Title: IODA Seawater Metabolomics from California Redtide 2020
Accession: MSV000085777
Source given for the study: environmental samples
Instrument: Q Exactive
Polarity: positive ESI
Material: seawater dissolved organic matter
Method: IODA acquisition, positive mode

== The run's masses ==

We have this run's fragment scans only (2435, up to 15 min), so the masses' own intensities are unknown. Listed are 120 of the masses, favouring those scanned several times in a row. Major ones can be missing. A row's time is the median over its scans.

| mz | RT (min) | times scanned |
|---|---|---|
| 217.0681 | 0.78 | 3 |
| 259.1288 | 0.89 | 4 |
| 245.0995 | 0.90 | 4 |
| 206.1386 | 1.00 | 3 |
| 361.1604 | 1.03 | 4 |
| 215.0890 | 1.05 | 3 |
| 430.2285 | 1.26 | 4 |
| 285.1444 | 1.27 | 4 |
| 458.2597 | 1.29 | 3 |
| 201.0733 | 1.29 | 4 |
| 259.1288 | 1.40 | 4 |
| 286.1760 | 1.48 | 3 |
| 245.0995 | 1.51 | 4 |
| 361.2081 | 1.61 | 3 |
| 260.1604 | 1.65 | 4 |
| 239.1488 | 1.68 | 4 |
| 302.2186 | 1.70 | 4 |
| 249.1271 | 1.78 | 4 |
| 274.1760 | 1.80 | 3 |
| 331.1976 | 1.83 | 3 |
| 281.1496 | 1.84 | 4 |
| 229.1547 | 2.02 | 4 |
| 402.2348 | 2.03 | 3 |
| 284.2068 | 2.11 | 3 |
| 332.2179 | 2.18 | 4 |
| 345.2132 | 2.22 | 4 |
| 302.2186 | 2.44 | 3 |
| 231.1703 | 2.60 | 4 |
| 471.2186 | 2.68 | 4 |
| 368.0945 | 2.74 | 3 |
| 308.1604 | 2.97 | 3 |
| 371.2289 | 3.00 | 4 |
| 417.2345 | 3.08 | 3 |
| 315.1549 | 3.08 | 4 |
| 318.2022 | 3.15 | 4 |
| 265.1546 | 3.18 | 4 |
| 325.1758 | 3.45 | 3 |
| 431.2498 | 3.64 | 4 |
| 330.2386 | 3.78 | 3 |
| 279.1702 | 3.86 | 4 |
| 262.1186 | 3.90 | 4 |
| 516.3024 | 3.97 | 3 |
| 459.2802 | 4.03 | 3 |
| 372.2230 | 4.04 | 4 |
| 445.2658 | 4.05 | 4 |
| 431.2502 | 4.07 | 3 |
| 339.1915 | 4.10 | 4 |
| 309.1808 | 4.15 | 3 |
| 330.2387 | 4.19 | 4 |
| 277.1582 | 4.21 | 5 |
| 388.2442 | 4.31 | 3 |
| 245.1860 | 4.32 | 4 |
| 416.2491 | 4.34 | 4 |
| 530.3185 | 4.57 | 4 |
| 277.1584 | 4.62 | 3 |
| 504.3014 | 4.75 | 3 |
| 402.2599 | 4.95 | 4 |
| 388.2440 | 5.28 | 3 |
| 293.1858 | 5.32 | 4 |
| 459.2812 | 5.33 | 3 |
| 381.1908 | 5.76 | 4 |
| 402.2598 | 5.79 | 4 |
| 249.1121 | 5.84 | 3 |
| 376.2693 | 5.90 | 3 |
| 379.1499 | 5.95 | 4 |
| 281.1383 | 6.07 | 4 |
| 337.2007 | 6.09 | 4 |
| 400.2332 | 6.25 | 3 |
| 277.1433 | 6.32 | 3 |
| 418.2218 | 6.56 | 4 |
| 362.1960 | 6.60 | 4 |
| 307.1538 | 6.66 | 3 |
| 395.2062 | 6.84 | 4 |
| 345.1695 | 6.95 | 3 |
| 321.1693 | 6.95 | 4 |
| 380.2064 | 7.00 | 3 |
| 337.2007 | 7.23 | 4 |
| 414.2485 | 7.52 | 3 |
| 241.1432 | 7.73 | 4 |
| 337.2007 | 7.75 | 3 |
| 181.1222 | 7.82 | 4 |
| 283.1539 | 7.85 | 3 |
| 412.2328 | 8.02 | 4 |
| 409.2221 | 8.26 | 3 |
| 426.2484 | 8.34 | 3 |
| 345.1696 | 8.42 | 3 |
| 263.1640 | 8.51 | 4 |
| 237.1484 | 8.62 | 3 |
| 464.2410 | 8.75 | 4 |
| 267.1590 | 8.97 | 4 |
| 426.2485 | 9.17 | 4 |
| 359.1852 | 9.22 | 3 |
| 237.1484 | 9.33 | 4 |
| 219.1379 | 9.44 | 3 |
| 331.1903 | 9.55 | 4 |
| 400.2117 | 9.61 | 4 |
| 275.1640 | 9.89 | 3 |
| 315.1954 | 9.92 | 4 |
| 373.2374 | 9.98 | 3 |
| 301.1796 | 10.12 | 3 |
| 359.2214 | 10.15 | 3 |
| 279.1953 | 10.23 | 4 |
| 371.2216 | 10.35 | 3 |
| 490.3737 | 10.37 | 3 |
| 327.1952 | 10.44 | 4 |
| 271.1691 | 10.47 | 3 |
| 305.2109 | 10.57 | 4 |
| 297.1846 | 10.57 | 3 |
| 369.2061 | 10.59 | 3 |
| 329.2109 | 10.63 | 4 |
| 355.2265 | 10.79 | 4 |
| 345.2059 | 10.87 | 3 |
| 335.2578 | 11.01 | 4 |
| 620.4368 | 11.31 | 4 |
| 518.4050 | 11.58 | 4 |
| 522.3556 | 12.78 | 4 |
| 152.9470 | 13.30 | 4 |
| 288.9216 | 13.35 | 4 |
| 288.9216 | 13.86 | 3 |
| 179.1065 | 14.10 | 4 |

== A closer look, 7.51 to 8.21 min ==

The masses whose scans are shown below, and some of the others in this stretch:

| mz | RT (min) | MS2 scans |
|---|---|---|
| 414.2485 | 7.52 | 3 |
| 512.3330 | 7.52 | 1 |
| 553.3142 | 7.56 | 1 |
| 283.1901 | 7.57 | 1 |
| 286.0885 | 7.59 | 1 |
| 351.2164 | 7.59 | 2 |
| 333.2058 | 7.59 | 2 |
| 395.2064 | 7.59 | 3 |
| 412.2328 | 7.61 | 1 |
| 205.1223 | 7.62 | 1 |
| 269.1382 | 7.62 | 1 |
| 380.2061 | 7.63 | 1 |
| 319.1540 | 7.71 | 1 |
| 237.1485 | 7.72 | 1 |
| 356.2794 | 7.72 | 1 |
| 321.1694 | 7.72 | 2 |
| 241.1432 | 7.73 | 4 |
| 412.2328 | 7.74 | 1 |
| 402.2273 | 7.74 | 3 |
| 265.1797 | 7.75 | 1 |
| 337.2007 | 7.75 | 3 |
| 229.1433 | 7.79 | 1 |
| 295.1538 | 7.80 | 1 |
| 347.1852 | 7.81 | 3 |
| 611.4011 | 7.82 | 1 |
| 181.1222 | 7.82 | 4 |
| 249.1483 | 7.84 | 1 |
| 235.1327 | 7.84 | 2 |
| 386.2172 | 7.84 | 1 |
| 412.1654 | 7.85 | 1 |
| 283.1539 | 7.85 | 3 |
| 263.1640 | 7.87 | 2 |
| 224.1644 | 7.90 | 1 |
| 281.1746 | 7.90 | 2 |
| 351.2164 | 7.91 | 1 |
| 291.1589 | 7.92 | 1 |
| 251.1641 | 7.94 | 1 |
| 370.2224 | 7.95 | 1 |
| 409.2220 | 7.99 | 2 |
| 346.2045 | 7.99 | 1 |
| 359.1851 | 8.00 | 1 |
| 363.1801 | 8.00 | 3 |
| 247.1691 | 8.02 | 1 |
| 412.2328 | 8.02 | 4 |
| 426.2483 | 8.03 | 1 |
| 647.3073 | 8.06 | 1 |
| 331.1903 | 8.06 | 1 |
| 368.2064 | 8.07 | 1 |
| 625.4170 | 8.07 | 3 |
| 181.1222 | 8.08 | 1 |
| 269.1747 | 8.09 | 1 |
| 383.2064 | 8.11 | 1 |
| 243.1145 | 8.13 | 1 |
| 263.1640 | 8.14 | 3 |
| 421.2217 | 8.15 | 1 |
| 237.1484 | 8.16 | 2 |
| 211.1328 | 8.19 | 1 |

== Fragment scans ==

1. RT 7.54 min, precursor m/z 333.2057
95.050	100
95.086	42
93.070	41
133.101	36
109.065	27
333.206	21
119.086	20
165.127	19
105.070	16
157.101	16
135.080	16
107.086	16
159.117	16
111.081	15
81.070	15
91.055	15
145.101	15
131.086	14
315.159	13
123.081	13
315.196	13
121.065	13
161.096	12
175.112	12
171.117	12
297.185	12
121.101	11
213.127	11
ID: The ion is C20H29O4+. Confidence 1.00.
Annotated peaks: m/z 333.206 C20H29O4+ precursor; m/z 315.196 C20H27O3+ (H2O lost); m/z 297.185 C20H25O2+ (2 H2O lost); m/z 213.127 C15H17O+ (C5H12O3 lost); m/z 175.112 C12H15O+ (C8H14O3 lost); m/z 171.117 C13H15+ (C7H14O4 lost); m/z 165.127 C11H17O+ (C9H12O3 lost); m/z 161.096 C11H13O+ (C9H16O3 lost); m/z 159.117 C12H15+ (C8H14O4 lost); m/z 157.101 C12H13+ (C8H16O4 lost); m/z 123.081 C8H11O+; m/z 121.065 C8H9O+; m/z 119.086 C9H11+; m/z 111.081 C7H11O+; m/z 109.065 C7H9O+; m/z 107.086 C8H11+; m/z 105.070 C8H9+; m/z 95.086 C7H11+; m/z 95.050 C6H7O+; m/z 93.070 C7H9+; m/z 91.055 C7H7+; m/z 81.070 C6H9+

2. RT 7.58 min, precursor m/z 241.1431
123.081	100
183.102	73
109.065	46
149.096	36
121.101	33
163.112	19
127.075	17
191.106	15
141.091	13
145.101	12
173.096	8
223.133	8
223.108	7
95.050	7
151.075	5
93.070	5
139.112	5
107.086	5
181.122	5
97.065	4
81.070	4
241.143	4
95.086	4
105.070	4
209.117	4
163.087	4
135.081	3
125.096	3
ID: The ion is C13H21O4+. Confidence 1.00.
Annotated peaks: m/z 241.143 C13H21O4+ precursor; m/z 223.133 C13H19O3+ (H2O lost); m/z 191.106 C12H15O2+; m/z 183.102 C10H15O3+ (C3H6O lost); m/z 181.122 C11H17O2+ (C2H4O2 lost); m/z 173.096 C12H13O+; m/z 163.112 C11H15O+ (C2H6O3 lost); m/z 151.075 C9H11O2+ (C4H10O2 lost); m/z 141.091 C8H13O2+ (C5H8O2 lost); m/z 139.112 C9H15O+ (C4H6O3 lost); m/z 127.075 C7H11O2+ (C6H10O2 lost); m/z 123.081 C8H11O+ (C5H10O3 lost); m/z 109.065 C7H9O+ (C6H12O3 lost); m/z 107.086 C8H11+ (C5H10O4 lost); m/z 97.065 C6H9O+ (C7H12O3 lost); m/z 95.050 C6H7O+ (C7H14O3 lost); m/z 93.070 C7H9+ (C6H12O4 lost); m/z 81.070 C6H9+ (C7H12O4 lost)

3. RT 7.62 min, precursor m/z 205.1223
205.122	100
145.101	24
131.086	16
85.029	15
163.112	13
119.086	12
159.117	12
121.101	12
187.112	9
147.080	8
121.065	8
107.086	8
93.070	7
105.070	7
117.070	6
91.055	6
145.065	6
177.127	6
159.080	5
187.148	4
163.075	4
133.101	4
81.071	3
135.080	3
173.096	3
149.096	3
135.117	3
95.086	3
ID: The ion is C13H17O2+. Confidence 1.00.
Annotated peaks: m/z 205.122 C13H17O2+ precursor; m/z 187.112 C13H15O+ (H2O lost); m/z 177.127 C12H17O+ (CO lost); m/z 173.096 C12H13O+ (CH4O lost); m/z 163.112 C11H15O+ (C2H2O lost); m/z 163.075 C10H11O2+ (C3H6 lost); m/z 159.117 C12H15+ (CH2O2 lost); m/z 159.080 C11H11O+ (C2H6O lost); m/z 147.080 C10H11O+ (C3H6O lost); m/z 145.065 C10H9O+ (C3H8O lost); m/z 135.117 C10H15+ (C3H2O2 lost); m/z 121.065 C8H9O+ (C5H8O lost); m/z 119.086 C9H11+ (C4H6O2 lost); m/z 117.070 C9H9+ (C4H8O2 lost); m/z 107.086 C8H11+ (C5H6O2 lost); m/z 105.070 C8H9+ (C5H8O2 lost); m/z 95.086 C7H11+ (C6H6O2 lost); m/z 93.070 C7H9+ (C6H8O2 lost); m/z 91.055 C7H7+ (C6H10O2 lost); m/z 85.029 C4H5O2+ (C9H12 lost); m/z 81.071 C6H9+ (C7H8O2 lost)

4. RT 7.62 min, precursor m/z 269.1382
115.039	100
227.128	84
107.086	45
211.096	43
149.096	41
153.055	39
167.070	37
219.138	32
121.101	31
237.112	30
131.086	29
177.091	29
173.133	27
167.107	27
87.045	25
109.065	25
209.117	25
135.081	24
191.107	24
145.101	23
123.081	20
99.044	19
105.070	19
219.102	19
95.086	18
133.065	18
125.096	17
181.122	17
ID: The ion is C14H21O5+. Confidence 0.99.
Annotated peaks: m/z 237.112 C13H17O4+ (CH4O lost); m/z 227.128 C12H19O4+ (C2H2O lost); m/z 219.102 C13H15O3+; m/z 211.096 C11H15O4+ (C3H6O lost); m/z 209.117 C12H17O3+ (C2H4O2 lost); m/z 191.107 C12H15O2+ (C2H6O3 lost); m/z 181.122 C11H17O2+ (C3H4O3 lost); m/z 177.091 C11H13O2+ (C3H8O3 lost); m/z 173.133 C13H17+ (CH4O5 lost); m/z 167.107 C10H15O2+ (C4H6O3 lost); m/z 167.070 C9H11O3+ (C5H10O2 lost); m/z 153.055 C8H9O3+ (C6H12O2 lost); m/z 133.065 C9H9O+ (C5H12O4 lost); m/z 125.096 C8H13O+ (C6H8O4 lost); m/z 123.081 C8H11O+ (C6H10O4 lost); m/z 115.039 C5H7O3+ (C9H14O2 lost); m/z 109.065 C7H9O+ (C7H12O4 lost); m/z 107.086 C8H11+ (C6H10O5 lost); m/z 105.070 C8H9+ (C6H12O5 lost); m/z 99.044 C5H7O2+ (C9H14O3 lost); m/z 95.086 C7H11+ (C7H10O5 lost); m/z 87.045 C4H7O2+ (C10H14O3 lost)

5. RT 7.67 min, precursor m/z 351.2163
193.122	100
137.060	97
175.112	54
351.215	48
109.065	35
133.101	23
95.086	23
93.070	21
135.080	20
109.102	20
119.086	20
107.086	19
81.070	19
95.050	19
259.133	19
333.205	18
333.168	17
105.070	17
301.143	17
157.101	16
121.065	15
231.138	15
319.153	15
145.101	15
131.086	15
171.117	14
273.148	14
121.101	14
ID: Ion C20H31O5+, likely [M+H]+ of C20H30O5; structure open. Confidence 0.73.
Annotated peaks: m/z 351.215 C20H31O5+ precursor; m/z 333.205 C20H29O4+ (H2O lost); m/z 273.148 C17H21O3+; m/z 231.138 C15H19O2+ (C5H12O3 lost); m/z 193.122 C12H17O2+ (C8H14O3 lost); m/z 175.112 C12H15O+ (C8H16O4 lost); m/z 171.117 C13H15+ (C7H16O5 lost); m/z 157.101 C12H13+ (C8H18O5 lost); m/z 137.060 C8H9O2+; m/z 121.065 C8H9O+; m/z 119.086 C9H11+; m/z 109.102 C8H13+; m/z 109.065 C7H9O+; m/z 107.086 C8H11+; m/z 105.070 C8H9+; m/z 95.086 C7H11+; m/z 95.050 C6H7O+; m/z 93.070 C7H9+; m/z 81.070 C6H9+

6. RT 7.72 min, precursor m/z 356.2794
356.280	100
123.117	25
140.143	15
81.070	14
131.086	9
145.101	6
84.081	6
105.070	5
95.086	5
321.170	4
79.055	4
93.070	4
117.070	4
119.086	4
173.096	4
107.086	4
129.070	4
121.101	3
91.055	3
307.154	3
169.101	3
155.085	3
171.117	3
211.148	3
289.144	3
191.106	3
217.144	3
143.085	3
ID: Ion C20H38NO4+, likely [M+H]+ of C20H37NO4; structure open. Confidence 0.91.
Annotated peaks: m/z 356.280 C20H38NO4+ precursor; m/z 217.144 C11H21O4+ (C9H17N lost); m/z 191.106 C12H15O2+; m/z 173.096 C12H13O+; m/z 171.117 C13H15+; m/z 169.101 C13H13+; m/z 155.085 C12H11+; m/z 143.085 C11H11+; m/z 140.143 C9H18N+; m/z 129.070 C10H9+; m/z 123.117 C9H15+; m/z 119.086 C9H11+; m/z 117.070 C9H9+; m/z 107.086 C8H11+; m/z 105.070 C8H9+; m/z 95.086 C7H11+; m/z 93.070 C7H9+; m/z 91.055 C7H7+; m/z 84.081 C5H10N+; m/z 81.070 C6H9+; m/z 79.055 C6H7+

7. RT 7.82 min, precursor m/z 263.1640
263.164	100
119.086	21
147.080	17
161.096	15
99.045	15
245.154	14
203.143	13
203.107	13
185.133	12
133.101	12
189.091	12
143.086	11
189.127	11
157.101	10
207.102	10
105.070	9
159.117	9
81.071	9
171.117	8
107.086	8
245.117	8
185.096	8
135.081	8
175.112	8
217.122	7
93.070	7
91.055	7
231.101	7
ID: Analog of Damsin (C=C1C(=O)OC2C1CCC(C)C1CCC(=O)C12C); mass difference +14.0157, +CH2. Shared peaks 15, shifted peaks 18. So [M+H]+ of C16H22O3. The formula is firmer than the structure.
Annotated peaks: m/z 263.164 C16H23O3+ precursor; m/z 245.154 C16H21O2+ (H2O lost); m/z 203.143 C14H19O+ (C2H4O2 lost); m/z 203.107 C13H15O2+ (C3H8O lost); m/z 189.127 C13H17O+ (C3H6O2 lost); m/z 189.091 C12H13O2+ (C4H10O lost); m/z 185.133 C14H17+ (C2H6O3 lost); m/z 185.096 C13H13O+; m/z 175.112 C12H15O+ (C4H8O2 lost); m/z 171.117 C13H15+ (C3H8O3 lost); m/z 161.096 C11H13O+ (C5H10O2 lost); m/z 159.117 C12H15+ (C4H8O3 lost); m/z 157.101 C12H13+ (C4H10O3 lost); m/z 147.080 C10H11O+ (C6H12O2 lost); m/z 143.086 C11H11+ (C5H12O3 lost); m/z 119.086 C9H11+ (C7H12O3 lost); m/z 107.086 C8H11+ (C8H12O3 lost); m/z 105.070 C8H9+ (C8H14O3 lost); m/z 93.070 C7H9+ (C9H14O3 lost); m/z 91.055 C7H7+ (C9H16O3 lost); m/z 81.071 C6H9+ (C10H14O3 lost)

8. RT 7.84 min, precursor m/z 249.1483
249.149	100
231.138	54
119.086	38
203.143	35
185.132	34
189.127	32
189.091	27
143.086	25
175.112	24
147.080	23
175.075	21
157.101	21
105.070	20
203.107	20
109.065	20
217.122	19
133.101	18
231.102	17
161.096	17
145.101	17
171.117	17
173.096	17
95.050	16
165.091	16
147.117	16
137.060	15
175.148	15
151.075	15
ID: The ion is C15H21O3+. This scan alone may not settle the call. Confidence 0.98.
Annotated peaks: m/z 249.149 C15H21O3+ precursor; m/z 231.138 C15H19O2+ (H2O lost); m/z 217.122 C14H17O2+ (CH4O lost); m/z 203.143 C14H19O+ (CH2O2 lost); m/z 203.107 C13H15O2+ (C2H6O lost); m/z 189.127 C13H17O+ (C2H4O2 lost); m/z 189.091 C12H13O2+ (C3H8O lost); m/z 185.132 C14H17+ (CH2O2 + H2O lost); m/z 175.148 C13H19+ (C2H2O3 lost); m/z 175.112 C12H15O+ (C3H6O2 lost); m/z 175.075 C11H11O2+ (C4H10O lost); m/z 173.096 C12H13O+ (C3H8O2 lost); m/z 171.117 C13H15+ (C2H6O3 lost); m/z 165.091 C10H13O2+ (C5H8O lost); m/z 161.096 C11H13O+ (C4H8O2 lost); m/z 157.101 C12H13+ (C3H8O3 lost); m/z 151.075 C9H11O2+ (C6H10O lost); m/z 147.117 C11H15+ (C4H6O3 lost); m/z 147.080 C10H11O+ (C5H10O2 lost); m/z 143.086 C11H11+ (C4H10O3 lost); m/z 137.060 C8H9O2+ (C7H12O lost); m/z 119.086 C9H11+ (C6H10O3 lost); m/z 109.065 C7H9O+ (C8H12O2 lost); m/z 105.070 C8H9+ (C7H12O3 lost); m/z 95.050 C6H7O+ (C9H14O2 lost)

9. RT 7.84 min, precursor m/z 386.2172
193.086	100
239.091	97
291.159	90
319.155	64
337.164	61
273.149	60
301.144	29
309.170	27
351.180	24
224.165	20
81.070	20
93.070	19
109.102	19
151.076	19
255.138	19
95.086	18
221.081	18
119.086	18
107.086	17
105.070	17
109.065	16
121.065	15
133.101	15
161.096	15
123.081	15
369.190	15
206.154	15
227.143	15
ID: The ion is C19H32NO7+. Confidence 0.96.
Annotated peaks: m/z 369.190 C19H29O7+ (NH3 lost); m/z 351.180 C19H27O6+ (H2O + NH3 lost); m/z 337.164 C18H25O6+; m/z 319.155 C18H23O5+; m/z 309.170 C17H25O5+ (C2H7NO2 lost); m/z 301.144 C18H21O4+; m/z 291.159 C17H23O4+; m/z 273.149 C17H21O3+; m/z 255.138 C17H19O2+; m/z 239.091 C12H15O5+ (C7H17NO2 lost); m/z 227.143 C16H19O+; m/z 224.165 C13H22NO2+ (C6H10O5 lost); m/z 206.154 C13H20NO+ (C6H12O6 lost); m/z 193.086 C11H13O3+ (C8H19NO4 lost); m/z 161.096 C11H13O+; m/z 151.076 C9H11O2+; m/z 123.081 C8H11O+; m/z 121.065 C8H9O+; m/z 119.086 C9H11+; m/z 109.102 C8H13+; m/z 109.065 C7H9O+; m/z 107.086 C8H11+; m/z 105.070 C8H9+; m/z 95.086 C7H11+; m/z 93.070 C7H9+; m/z 81.070 C6H9+

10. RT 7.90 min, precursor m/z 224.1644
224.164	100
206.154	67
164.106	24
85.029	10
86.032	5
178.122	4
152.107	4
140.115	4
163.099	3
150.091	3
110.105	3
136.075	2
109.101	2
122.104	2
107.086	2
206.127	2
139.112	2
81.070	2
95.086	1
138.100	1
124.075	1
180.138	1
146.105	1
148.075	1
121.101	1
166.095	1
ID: The ion is C13H22NO2+. Confidence 0.99.
Annotated peaks: m/z 224.164 C13H22NO2+ precursor; m/z 206.154 C13H20NO+ (H2O lost); m/z 164.106 C10H14NO+ (C3H8O lost); m/z 152.107 C9H14NO+ (C4H8O lost); m/z 150.091 C9H12NO+ (C4H10O lost); m/z 85.029 C4H5O2+ (C9H17N lost)

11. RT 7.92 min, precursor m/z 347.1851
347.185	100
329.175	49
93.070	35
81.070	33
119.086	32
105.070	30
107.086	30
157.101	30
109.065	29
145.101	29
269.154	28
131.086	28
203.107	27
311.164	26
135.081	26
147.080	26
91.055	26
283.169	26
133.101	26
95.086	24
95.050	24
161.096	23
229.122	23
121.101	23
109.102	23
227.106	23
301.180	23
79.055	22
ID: The ion is C20H27O5+. Confidence 0.99.
Annotated peaks: m/z 347.185 C20H27O5+ precursor; m/z 329.175 C20H25O4+ (H2O lost); m/z 311.164 C20H23O3+ (2 H2O lost); m/z 301.180 C19H25O3+ (CH2O2 lost); m/z 283.169 C19H23O2+ (CH2O2 + H2O lost); m/z 269.154 C18H21O2+ (C2H6O3 lost); m/z 229.122 C15H17O2+ (C5H10O3 lost); m/z 227.106 C15H15O2+ (C5H12O3 lost); m/z 203.107 C13H15O2+ (C7H12O3 lost); m/z 161.096 C11H13O+ (C9H14O4 lost); m/z 157.101 C12H13+ (C8H14O5 lost); m/z 147.080 C10H11O+; m/z 119.086 C9H11+; m/z 109.102 C8H13+; m/z 109.065 C7H9O+; m/z 107.086 C8H11+; m/z 105.070 C8H9+; m/z 95.086 C7H11+; m/z 95.050 C6H7O+; m/z 93.070 C7H9+; m/z 91.055 C7H7+; m/z 81.070 C6H9+; m/z 79.055 C6H7+

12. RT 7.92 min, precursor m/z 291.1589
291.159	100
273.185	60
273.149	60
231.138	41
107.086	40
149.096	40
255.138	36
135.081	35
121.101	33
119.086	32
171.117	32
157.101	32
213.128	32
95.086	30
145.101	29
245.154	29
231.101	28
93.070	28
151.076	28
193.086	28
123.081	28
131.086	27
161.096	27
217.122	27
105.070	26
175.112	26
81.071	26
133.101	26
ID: The ion is C17H23O4+. Confidence 0.99.
Annotated peaks: m/z 291.159 C17H23O4+ precursor; m/z 273.149 C17H21O3+ (H2O lost); m/z 255.138 C17H19O2+ (2 H2O lost); m/z 245.154 C16H21O2+ (CH2O2 lost); m/z 231.138 C15H19O2+ (C2H4O2 lost); m/z 231.101 C14H15O3+ (C3H8O lost); m/z 217.122 C14H17O2+ (C3H6O2 lost); m/z 213.128 C15H17O+ (C2H6O3 lost); m/z 193.086 C11H13O3+ (C6H10O lost); m/z 175.112 C12H15O+ (C5H8O3 lost); m/z 171.117 C13H15+ (C4H8O4 lost); m/z 161.096 C11H13O+ (C6H10O3 lost); m/z 157.101 C12H13+ (C5H10O4 lost); m/z 151.076 C9H11O2+ (C8H12O2 lost); m/z 123.081 C8H11O+ (C9H12O3 lost); m/z 119.086 C9H11+ (C8H12O4 lost); m/z 107.086 C8H11+ (C9H12O4 lost); m/z 105.070 C8H9+ (C9H14O4 lost); m/z 95.086 C7H11+ (C10H12O4 lost); m/z 93.070 C7H9+ (C10H14O4 lost); m/z 81.071 C6H9+

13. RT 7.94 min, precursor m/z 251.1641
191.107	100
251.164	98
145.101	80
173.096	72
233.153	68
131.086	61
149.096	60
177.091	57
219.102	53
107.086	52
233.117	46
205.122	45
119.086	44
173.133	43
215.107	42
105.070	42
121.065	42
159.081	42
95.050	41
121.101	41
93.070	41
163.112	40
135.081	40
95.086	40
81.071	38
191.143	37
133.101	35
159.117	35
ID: Ion C15H23O3+, likely [M+H]+ of C15H22O3; structure open. Confidence 0.74.
Annotated peaks: m/z 251.164 C15H23O3+ precursor; m/z 233.153 C15H21O2+ (H2O lost); m/z 205.122 C13H17O2+ (C2H6O lost); m/z 191.143 C13H19O+ (C2H4O2 lost); m/z 191.107 C12H15O2+ (C3H8O lost); m/z 177.091 C11H13O2+ (C4H10O lost); m/z 173.133 C13H17+ (C2H6O3 lost); m/z 173.096 C12H13O+; m/z 163.112 C11H15O+ (C4H8O2 lost); m/z 159.117 C12H15+ (C3H8O3 lost); m/z 121.065 C8H9O+ (C7H14O2 lost); m/z 119.086 C9H11+ (C6H12O3 lost); m/z 107.086 C8H11+ (C7H12O3 lost); m/z 105.070 C8H9+ (C7H14O3 lost); m/z 95.086 C7H11+ (C8H12O3 lost); m/z 95.050 C6H7O+ (C9H16O2 lost); m/z 93.070 C7H9+ (C8H14O3 lost); m/z 81.071 C6H9+ (C9H14O3 lost)

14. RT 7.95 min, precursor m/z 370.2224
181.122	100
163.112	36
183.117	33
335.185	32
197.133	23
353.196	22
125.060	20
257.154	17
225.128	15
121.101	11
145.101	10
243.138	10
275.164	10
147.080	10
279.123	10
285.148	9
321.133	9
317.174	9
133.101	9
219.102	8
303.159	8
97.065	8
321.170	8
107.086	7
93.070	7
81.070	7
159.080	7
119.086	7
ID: Ion C19H32NO6+, likely [M+NH4]+ of C19H28O6; structure open. Confidence 0.96.
Annotated peaks: m/z 353.196 C19H29O6+ (NH3 lost); m/z 335.185 C19H27O5+ (H2O + NH3 lost); m/z 321.170 C18H25O5+; m/z 317.174 C19H25O4+ (2 H2O + NH3 lost); m/z 303.159 C18H23O4+; m/z 285.148 C18H21O3+; m/z 275.164 C17H23O3+; m/z 257.154 C17H21O2+; m/z 243.138 C16H19O2+; m/z 225.128 C16H17O+; m/z 197.133 C15H17+; m/z 183.117 C14H15+; m/z 181.122 C11H17O2+ (C8H15NO4 lost); m/z 163.112 C11H15O+; m/z 159.080 C11H11O+; m/z 147.080 C10H11O+; m/z 125.060 C7H9O2+; m/z 119.086 C9H11+; m/z 107.086 C8H11+; m/z 97.065 C6H9O+; m/z 93.070 C7H9+; m/z 81.070 C6H9+

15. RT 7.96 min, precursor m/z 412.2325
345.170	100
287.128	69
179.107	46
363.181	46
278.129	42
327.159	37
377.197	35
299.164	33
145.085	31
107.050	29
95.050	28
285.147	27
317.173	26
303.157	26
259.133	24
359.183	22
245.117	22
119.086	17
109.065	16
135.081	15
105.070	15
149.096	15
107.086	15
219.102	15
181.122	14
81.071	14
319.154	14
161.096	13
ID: Ion C21H34NO7+, likely [M+NH4]+ of C21H30O7; structure open. Confidence 0.99.
Annotated peaks: m/z 377.197 C21H29O6+ (H2O + NH3 lost); m/z 363.181 C20H27O6+; m/z 345.170 C20H25O5+; m/z 327.159 C20H23O4+; m/z 319.154 C18H23O5+; m/z 299.164 C19H23O3+; m/z 219.102 C13H15O3+ (C8H19NO4 lost); m/z 181.122 C11H17O2+; m/z 179.107 C11H15O2+; m/z 161.096 C11H13O+; m/z 119.086 C9H11+; m/z 109.065 C7H9O+; m/z 107.086 C8H11+; m/z 107.050 C7H7O+; m/z 105.070 C8H9+; m/z 95.050 C6H7O+; m/z 81.071 C6H9+

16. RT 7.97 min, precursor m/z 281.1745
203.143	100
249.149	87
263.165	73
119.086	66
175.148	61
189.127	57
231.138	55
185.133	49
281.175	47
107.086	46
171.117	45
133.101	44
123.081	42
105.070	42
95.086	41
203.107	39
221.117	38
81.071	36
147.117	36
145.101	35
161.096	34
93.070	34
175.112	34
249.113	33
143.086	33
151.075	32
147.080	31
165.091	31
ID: The ion is C16H25O4+. Confidence 1.00.
Annotated peaks: m/z 281.175 C16H25O4+ precursor; m/z 263.165 C16H23O3+ (H2O lost); m/z 249.149 C15H21O3+ (CH4O lost); m/z 231.138 C15H19O2+; m/z 221.117 C13H17O3+ (C3H8O lost); m/z 203.143 C14H19O+ (C2H6O3 lost); m/z 203.107 C13H15O2+; m/z 189.127 C13H17O+ (C3H8O3 lost); m/z 185.133 C14H17+; m/z 175.148 C13H19+ (C3H6O4 lost); m/z 175.112 C12H15O+ (C4H10O3 lost); m/z 171.117 C13H15+; m/z 165.091 C10H13O2+ (C6H12O2 lost); m/z 161.096 C11H13O+ (C5H12O3 lost); m/z 151.075 C9H11O2+ (C7H14O2 lost); m/z 147.117 C11H15+ (C5H10O4 lost); m/z 147.080 C10H11O+ (C6H14O3 lost); m/z 143.086 C11H11+; m/z 123.081 C8H11O+ (C8H14O3 lost); m/z 119.086 C9H11+ (C7H14O4 lost); m/z 107.086 C8H11+ (C8H14O4 lost); m/z 105.070 C8H9+ (C8H16O4 lost); m/z 95.086 C7H11+ (C9H14O4 lost); m/z 93.070 C7H9+ (C9H16O4 lost); m/z 81.071 C6H9+

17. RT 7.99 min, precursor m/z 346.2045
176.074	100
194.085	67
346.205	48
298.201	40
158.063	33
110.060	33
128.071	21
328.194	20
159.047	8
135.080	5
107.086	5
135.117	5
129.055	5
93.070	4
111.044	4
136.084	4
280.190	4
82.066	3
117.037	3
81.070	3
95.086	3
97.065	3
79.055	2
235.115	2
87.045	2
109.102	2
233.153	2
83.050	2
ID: Tentative composition C17H32NO4S+. Confidence 0.87.
Annotated peaks: m/z 346.205 C17H32NO4S+ precursor; m/z 328.194 C17H30NO3S+ (H2O lost); m/z 298.201 C16H28NO4+ (CH4S lost); m/z 280.190 C16H26NO3+; m/z 194.085 C7H16NO3S+ (C10H16O lost); m/z 176.074 C7H14NO2S+ (C10H18O2 lost); m/z 159.047 C7H11O2S+ (C10H21NO2 lost); m/z 158.063 C7H12NOS+ (C10H20O3 lost); m/z 135.117 C10H15+; m/z 129.055 C6H9O3+; m/z 128.071 C6H10NO2+; m/z 111.044 C6H7O2+; m/z 110.060 C6H8NO+; m/z 107.086 C8H11+; m/z 93.070 C7H9+

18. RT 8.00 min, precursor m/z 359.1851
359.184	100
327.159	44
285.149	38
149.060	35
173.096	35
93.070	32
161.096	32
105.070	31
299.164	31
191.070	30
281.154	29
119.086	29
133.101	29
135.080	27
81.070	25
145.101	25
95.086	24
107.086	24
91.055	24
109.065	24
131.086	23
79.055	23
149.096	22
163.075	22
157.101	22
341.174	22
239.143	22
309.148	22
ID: Elutes with scan 15, and the two masses fit one molecule, C21H30O7, as [M+NH4]+ there and [M+H-2H2O]+ here. That would make the ion C21H27O5+.
Annotated peaks: m/z 359.184 C21H27O5+ precursor; m/z 341.174 C21H25O4+ (H2O lost); m/z 327.159 C20H23O4+ (CH4O lost); m/z 309.148 C20H21O3+; m/z 299.164 C19H23O3+ (C2H4O2 lost); m/z 285.149 C18H21O3+ (C3H6O2 lost); m/z 281.154 C19H21O2+ (C2H6O3 lost); m/z 239.143 C17H19O+ (C4H8O4 lost); m/z 191.070 C11H11O3+ (C10H16O2 lost); m/z 173.096 C12H13O+ (C9H14O4 lost); m/z 163.075 C10H11O2+ (C11H16O3 lost); m/z 161.096 C11H13O+ (C10H14O4 lost); m/z 157.101 C12H13+; m/z 149.060 C9H9O2+; m/z 119.086 C9H11+; m/z 109.065 C7H9O+; m/z 107.086 C8H11+; m/z 105.070 C8H9+; m/z 95.086 C7H11+; m/z 93.070 C7H9+; m/z 91.055 C7H7+; m/z 81.070 C6H9+; m/z 79.055 C6H7+

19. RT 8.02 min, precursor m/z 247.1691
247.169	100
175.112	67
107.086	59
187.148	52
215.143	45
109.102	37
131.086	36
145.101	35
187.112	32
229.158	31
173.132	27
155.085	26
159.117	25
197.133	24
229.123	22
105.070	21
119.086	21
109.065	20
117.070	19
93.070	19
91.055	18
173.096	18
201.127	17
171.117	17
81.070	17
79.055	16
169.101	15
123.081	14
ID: The ion is C16H23O2+. Confidence 1.00.
Annotated peaks: m/z 247.169 C16H23O2+ precursor; m/z 229.158 C16H21O+ (H2O lost); m/z 215.143 C15H19O+ (CH4O lost); m/z 201.127 C14H17O+ (C2H6O lost); m/z 197.133 C15H17+; m/z 187.148 C14H19+ (C2H4O2 lost); m/z 187.112 C13H15O+ (C3H8O lost); m/z 175.112 C12H15O+ (C4H8O lost); m/z 173.132 C13H17+ (C3H6O2 lost); m/z 173.096 C12H13O+ (C4H10O lost); m/z 171.117 C13H15+ (C3H8O2 lost); m/z 169.101 C13H13+; m/z 159.117 C12H15+ (C4H8O2 lost); m/z 123.081 C8H11O+ (C8H12O lost); m/z 119.086 C9H11+ (C7H12O2 lost); m/z 117.070 C9H9+ (C7H14O2 lost); m/z 109.102 C8H13+ (C8H10O2 lost); m/z 109.065 C7H9O+ (C9H14O lost); m/z 107.086 C8H11+ (C8H12O2 lost); m/z 105.070 C8H9+ (C8H14O2 lost); m/z 93.070 C7H9+ (C9H14O2 lost); m/z 91.055 C7H7+ (C9H16O2 lost); m/z 81.070 C6H9+ (C10H14O2 lost); m/z 79.055 C6H7+ (C10H16O2 lost)

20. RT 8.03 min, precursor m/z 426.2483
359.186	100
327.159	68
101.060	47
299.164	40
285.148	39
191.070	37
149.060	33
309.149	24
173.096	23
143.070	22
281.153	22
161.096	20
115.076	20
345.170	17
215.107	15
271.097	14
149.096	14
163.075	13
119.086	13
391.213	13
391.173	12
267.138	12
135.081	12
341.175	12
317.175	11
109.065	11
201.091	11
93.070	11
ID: Ion C22H36NO7+, likely [M+NH4]+ of C22H32O7; structure open. Confidence 0.99.
Annotated peaks: m/z 391.213 C22H31O6+ (H2O + NH3 lost); m/z 359.186 C21H27O5+; m/z 345.170 C20H25O5+; m/z 341.175 C21H25O4+; m/z 327.159 C20H23O4+; m/z 317.175 C19H25O4+; m/z 309.149 C20H21O3+; m/z 299.164 C19H23O3+; m/z 281.153 C19H21O2+; m/z 215.107 C14H15O2+; m/z 201.091 C13H13O2+; m/z 191.070 C11H11O3+; m/z 173.096 C12H13O+; m/z 163.075 C10H11O2+; m/z 161.096 C11H13O+; m/z 149.060 C9H9O2+; m/z 143.070 C7H11O3+; m/z 119.086 C9H11+; m/z 115.076 C6H11O2+; m/z 109.065 C7H9O+; m/z 101.060 C5H9O2+; m/z 93.070 C7H9+

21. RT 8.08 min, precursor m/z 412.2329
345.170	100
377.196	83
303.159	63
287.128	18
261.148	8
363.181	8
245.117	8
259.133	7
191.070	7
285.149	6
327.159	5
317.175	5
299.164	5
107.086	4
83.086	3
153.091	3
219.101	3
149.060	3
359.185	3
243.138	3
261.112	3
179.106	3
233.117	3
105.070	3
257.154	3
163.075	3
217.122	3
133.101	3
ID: Ion C21H34NO7+, likely [M+NH4]+ of C21H30O7; structure open. Confidence 0.91.
Annotated peaks: m/z 377.196 C21H29O6+ (H2O + NH3 lost); m/z 363.181 C20H27O6+; m/z 345.170 C20H25O5+; m/z 327.159 C20H23O4+; m/z 317.175 C19H25O4+; m/z 303.159 C18H23O4+; m/z 299.164 C19H23O3+; m/z 285.149 C18H21O3+; m/z 261.148 C16H21O3+ (C5H13NO4 lost); m/z 191.070 C11H11O3+

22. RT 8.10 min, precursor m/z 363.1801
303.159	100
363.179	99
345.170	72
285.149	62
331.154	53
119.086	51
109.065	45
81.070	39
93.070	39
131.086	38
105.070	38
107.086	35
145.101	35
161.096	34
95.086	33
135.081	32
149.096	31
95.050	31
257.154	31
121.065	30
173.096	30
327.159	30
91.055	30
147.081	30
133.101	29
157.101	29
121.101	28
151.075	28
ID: Ion C20H27O6+, likely [M+H]+ of C20H26O6; structure open. Confidence 0.83.
Annotated peaks: m/z 363.179 C20H27O6+ precursor; m/z 345.170 C20H25O5+ (H2O lost); m/z 331.154 C19H23O5+ (CH4O lost); m/z 327.159 C20H23O4+ (2 H2O lost); m/z 303.159 C18H23O4+ (C2H4O2 lost); m/z 285.149 C18H21O3+ (C2H6O3 lost); m/z 257.154 C17H21O2+ (C3H6O4 lost); m/z 173.096 C12H13O+ (C8H14O5 lost); m/z 161.096 C11H13O+; m/z 157.101 C12H13+; m/z 151.075 C9H11O2+; m/z 147.081 C10H11O+; m/z 121.065 C8H9O+; m/z 119.086 C9H11+; m/z 109.065 C7H9O+; m/z 107.086 C8H11+; m/z 105.070 C8H9+; m/z 95.086 C7H11+; m/z 95.050 C6H7O+; m/z 93.070 C7H9+; m/z 91.055 C7H7+; m/z 81.070 C6H9+

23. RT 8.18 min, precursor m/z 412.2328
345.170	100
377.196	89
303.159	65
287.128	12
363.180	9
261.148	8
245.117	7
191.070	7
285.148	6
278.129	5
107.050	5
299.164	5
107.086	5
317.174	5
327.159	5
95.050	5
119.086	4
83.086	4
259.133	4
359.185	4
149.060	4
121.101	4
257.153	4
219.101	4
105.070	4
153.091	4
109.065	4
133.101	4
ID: Ion C21H34NO7+, likely [M+NH4]+ of C21H30O7; structure open. Confidence 0.92.
Annotated peaks: m/z 377.196 C21H29O6+ (H2O + NH3 lost); m/z 363.180 C20H27O6+; m/z 359.185 C21H27O5+ (2 H2O + NH3 lost); m/z 345.170 C20H25O5+; m/z 327.159 C20H23O4+; m/z 317.174 C19H25O4+; m/z 303.159 C18H23O4+; m/z 299.164 C19H23O3+; m/z 285.148 C18H21O3+; m/z 261.148 C16H21O3+ (C5H13NO4 lost); m/z 191.070 C11H11O3+; m/z 119.086 C9H11+; m/z 107.086 C8H11+; m/z 107.050 C7H7O+; m/z 95.050 C6H7O+; m/z 83.086 C6H11+

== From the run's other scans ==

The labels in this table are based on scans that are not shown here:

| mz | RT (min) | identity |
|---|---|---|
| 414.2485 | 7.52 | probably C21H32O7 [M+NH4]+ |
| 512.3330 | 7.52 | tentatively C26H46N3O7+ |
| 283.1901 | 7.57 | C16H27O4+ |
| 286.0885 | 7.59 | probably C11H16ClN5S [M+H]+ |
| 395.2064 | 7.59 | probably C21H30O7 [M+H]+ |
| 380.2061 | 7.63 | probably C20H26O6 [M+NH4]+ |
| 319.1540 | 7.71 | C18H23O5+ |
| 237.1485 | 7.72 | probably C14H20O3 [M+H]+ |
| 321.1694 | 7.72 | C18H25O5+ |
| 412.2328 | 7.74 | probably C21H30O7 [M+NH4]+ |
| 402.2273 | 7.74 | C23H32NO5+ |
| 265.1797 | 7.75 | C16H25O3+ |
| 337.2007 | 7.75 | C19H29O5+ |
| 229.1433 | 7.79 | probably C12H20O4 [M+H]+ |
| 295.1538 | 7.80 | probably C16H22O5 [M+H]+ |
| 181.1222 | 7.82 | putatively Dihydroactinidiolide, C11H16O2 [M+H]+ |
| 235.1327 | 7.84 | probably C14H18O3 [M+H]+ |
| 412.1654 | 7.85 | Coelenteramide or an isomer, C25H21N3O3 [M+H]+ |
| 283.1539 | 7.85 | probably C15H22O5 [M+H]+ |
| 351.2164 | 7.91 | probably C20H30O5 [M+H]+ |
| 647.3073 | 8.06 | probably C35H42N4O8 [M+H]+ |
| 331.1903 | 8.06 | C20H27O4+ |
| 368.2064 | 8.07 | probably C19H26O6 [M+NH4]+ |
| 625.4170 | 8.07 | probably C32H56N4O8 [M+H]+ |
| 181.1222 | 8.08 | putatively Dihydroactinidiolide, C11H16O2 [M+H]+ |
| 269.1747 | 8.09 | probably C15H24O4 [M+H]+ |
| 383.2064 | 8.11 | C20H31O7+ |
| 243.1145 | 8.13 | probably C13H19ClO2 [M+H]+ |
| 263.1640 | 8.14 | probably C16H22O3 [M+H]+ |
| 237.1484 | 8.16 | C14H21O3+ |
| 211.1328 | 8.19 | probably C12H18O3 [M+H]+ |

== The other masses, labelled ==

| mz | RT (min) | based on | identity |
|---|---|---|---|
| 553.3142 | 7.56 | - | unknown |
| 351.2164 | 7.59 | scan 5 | probably C20H30O5 [M+H]+ |
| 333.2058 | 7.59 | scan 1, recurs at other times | C20H29O4+ (perhaps background, or a peak's tail) |
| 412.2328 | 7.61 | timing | probably [M+NH4]+ of the molecule that gives 395.2064 (C21H30O7) |
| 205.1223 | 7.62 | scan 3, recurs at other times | C13H17O2+ (perhaps background, or a peak's tail) |
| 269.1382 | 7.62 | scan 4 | C14H21O5+ |
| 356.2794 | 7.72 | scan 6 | probably C20H37NO4 [M+H]+ |
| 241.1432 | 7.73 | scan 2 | C13H21O4+ |
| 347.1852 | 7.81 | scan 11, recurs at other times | C20H27O5+ (perhaps background, or a peak's tail) |
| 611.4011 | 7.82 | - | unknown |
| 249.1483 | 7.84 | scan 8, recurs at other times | probably C15H21O3+ (perhaps background, or a peak's tail) |
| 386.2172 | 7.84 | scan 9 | C19H32NO7+ |
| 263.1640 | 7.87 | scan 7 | probably C16H22O3 [M+H]+ |
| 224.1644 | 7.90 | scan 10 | C13H22NO2+ |
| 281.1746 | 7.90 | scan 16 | C16H25O4+ |
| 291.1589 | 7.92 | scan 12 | C17H23O4+ |
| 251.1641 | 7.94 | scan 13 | probably C15H22O3 [M+H]+ |
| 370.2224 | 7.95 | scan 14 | probably C19H28O6 [M+NH4]+ |
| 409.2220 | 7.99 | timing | probably [M+H]+ of the molecule that gives 426.2483 (C22H32O7) |
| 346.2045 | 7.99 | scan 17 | tentatively C17H32NO4S+ |
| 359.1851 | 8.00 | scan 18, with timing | probably [M+H-2H2O]+ of the molecule that gives 412.2328 (C21H30O7) |
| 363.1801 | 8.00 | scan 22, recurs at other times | probably C20H26O6 [M+H]+ (perhaps background, or a peak's tail) |
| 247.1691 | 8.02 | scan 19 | C16H23O2+ |
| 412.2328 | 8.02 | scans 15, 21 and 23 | probably C21H30O7 [M+NH4]+ |
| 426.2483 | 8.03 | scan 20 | probably C22H32O7 [M+NH4]+ |
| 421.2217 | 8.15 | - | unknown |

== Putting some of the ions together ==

- At 7.59 min, 2 masses probably come from one molecule, C21H30O7: 395.2064 [M+H]+ and 412.2328 [M+NH4]+.
- At 8.02 min, 2 masses probably come from one molecule, C21H30O7: 412.2328 [M+NH4]+ and 359.1851 [M+H-2H2O]+.
- At 8.03 min, 2 masses probably come from one molecule, C22H32O7: 426.2483 [M+NH4]+ and 409.2220 [M+H]+.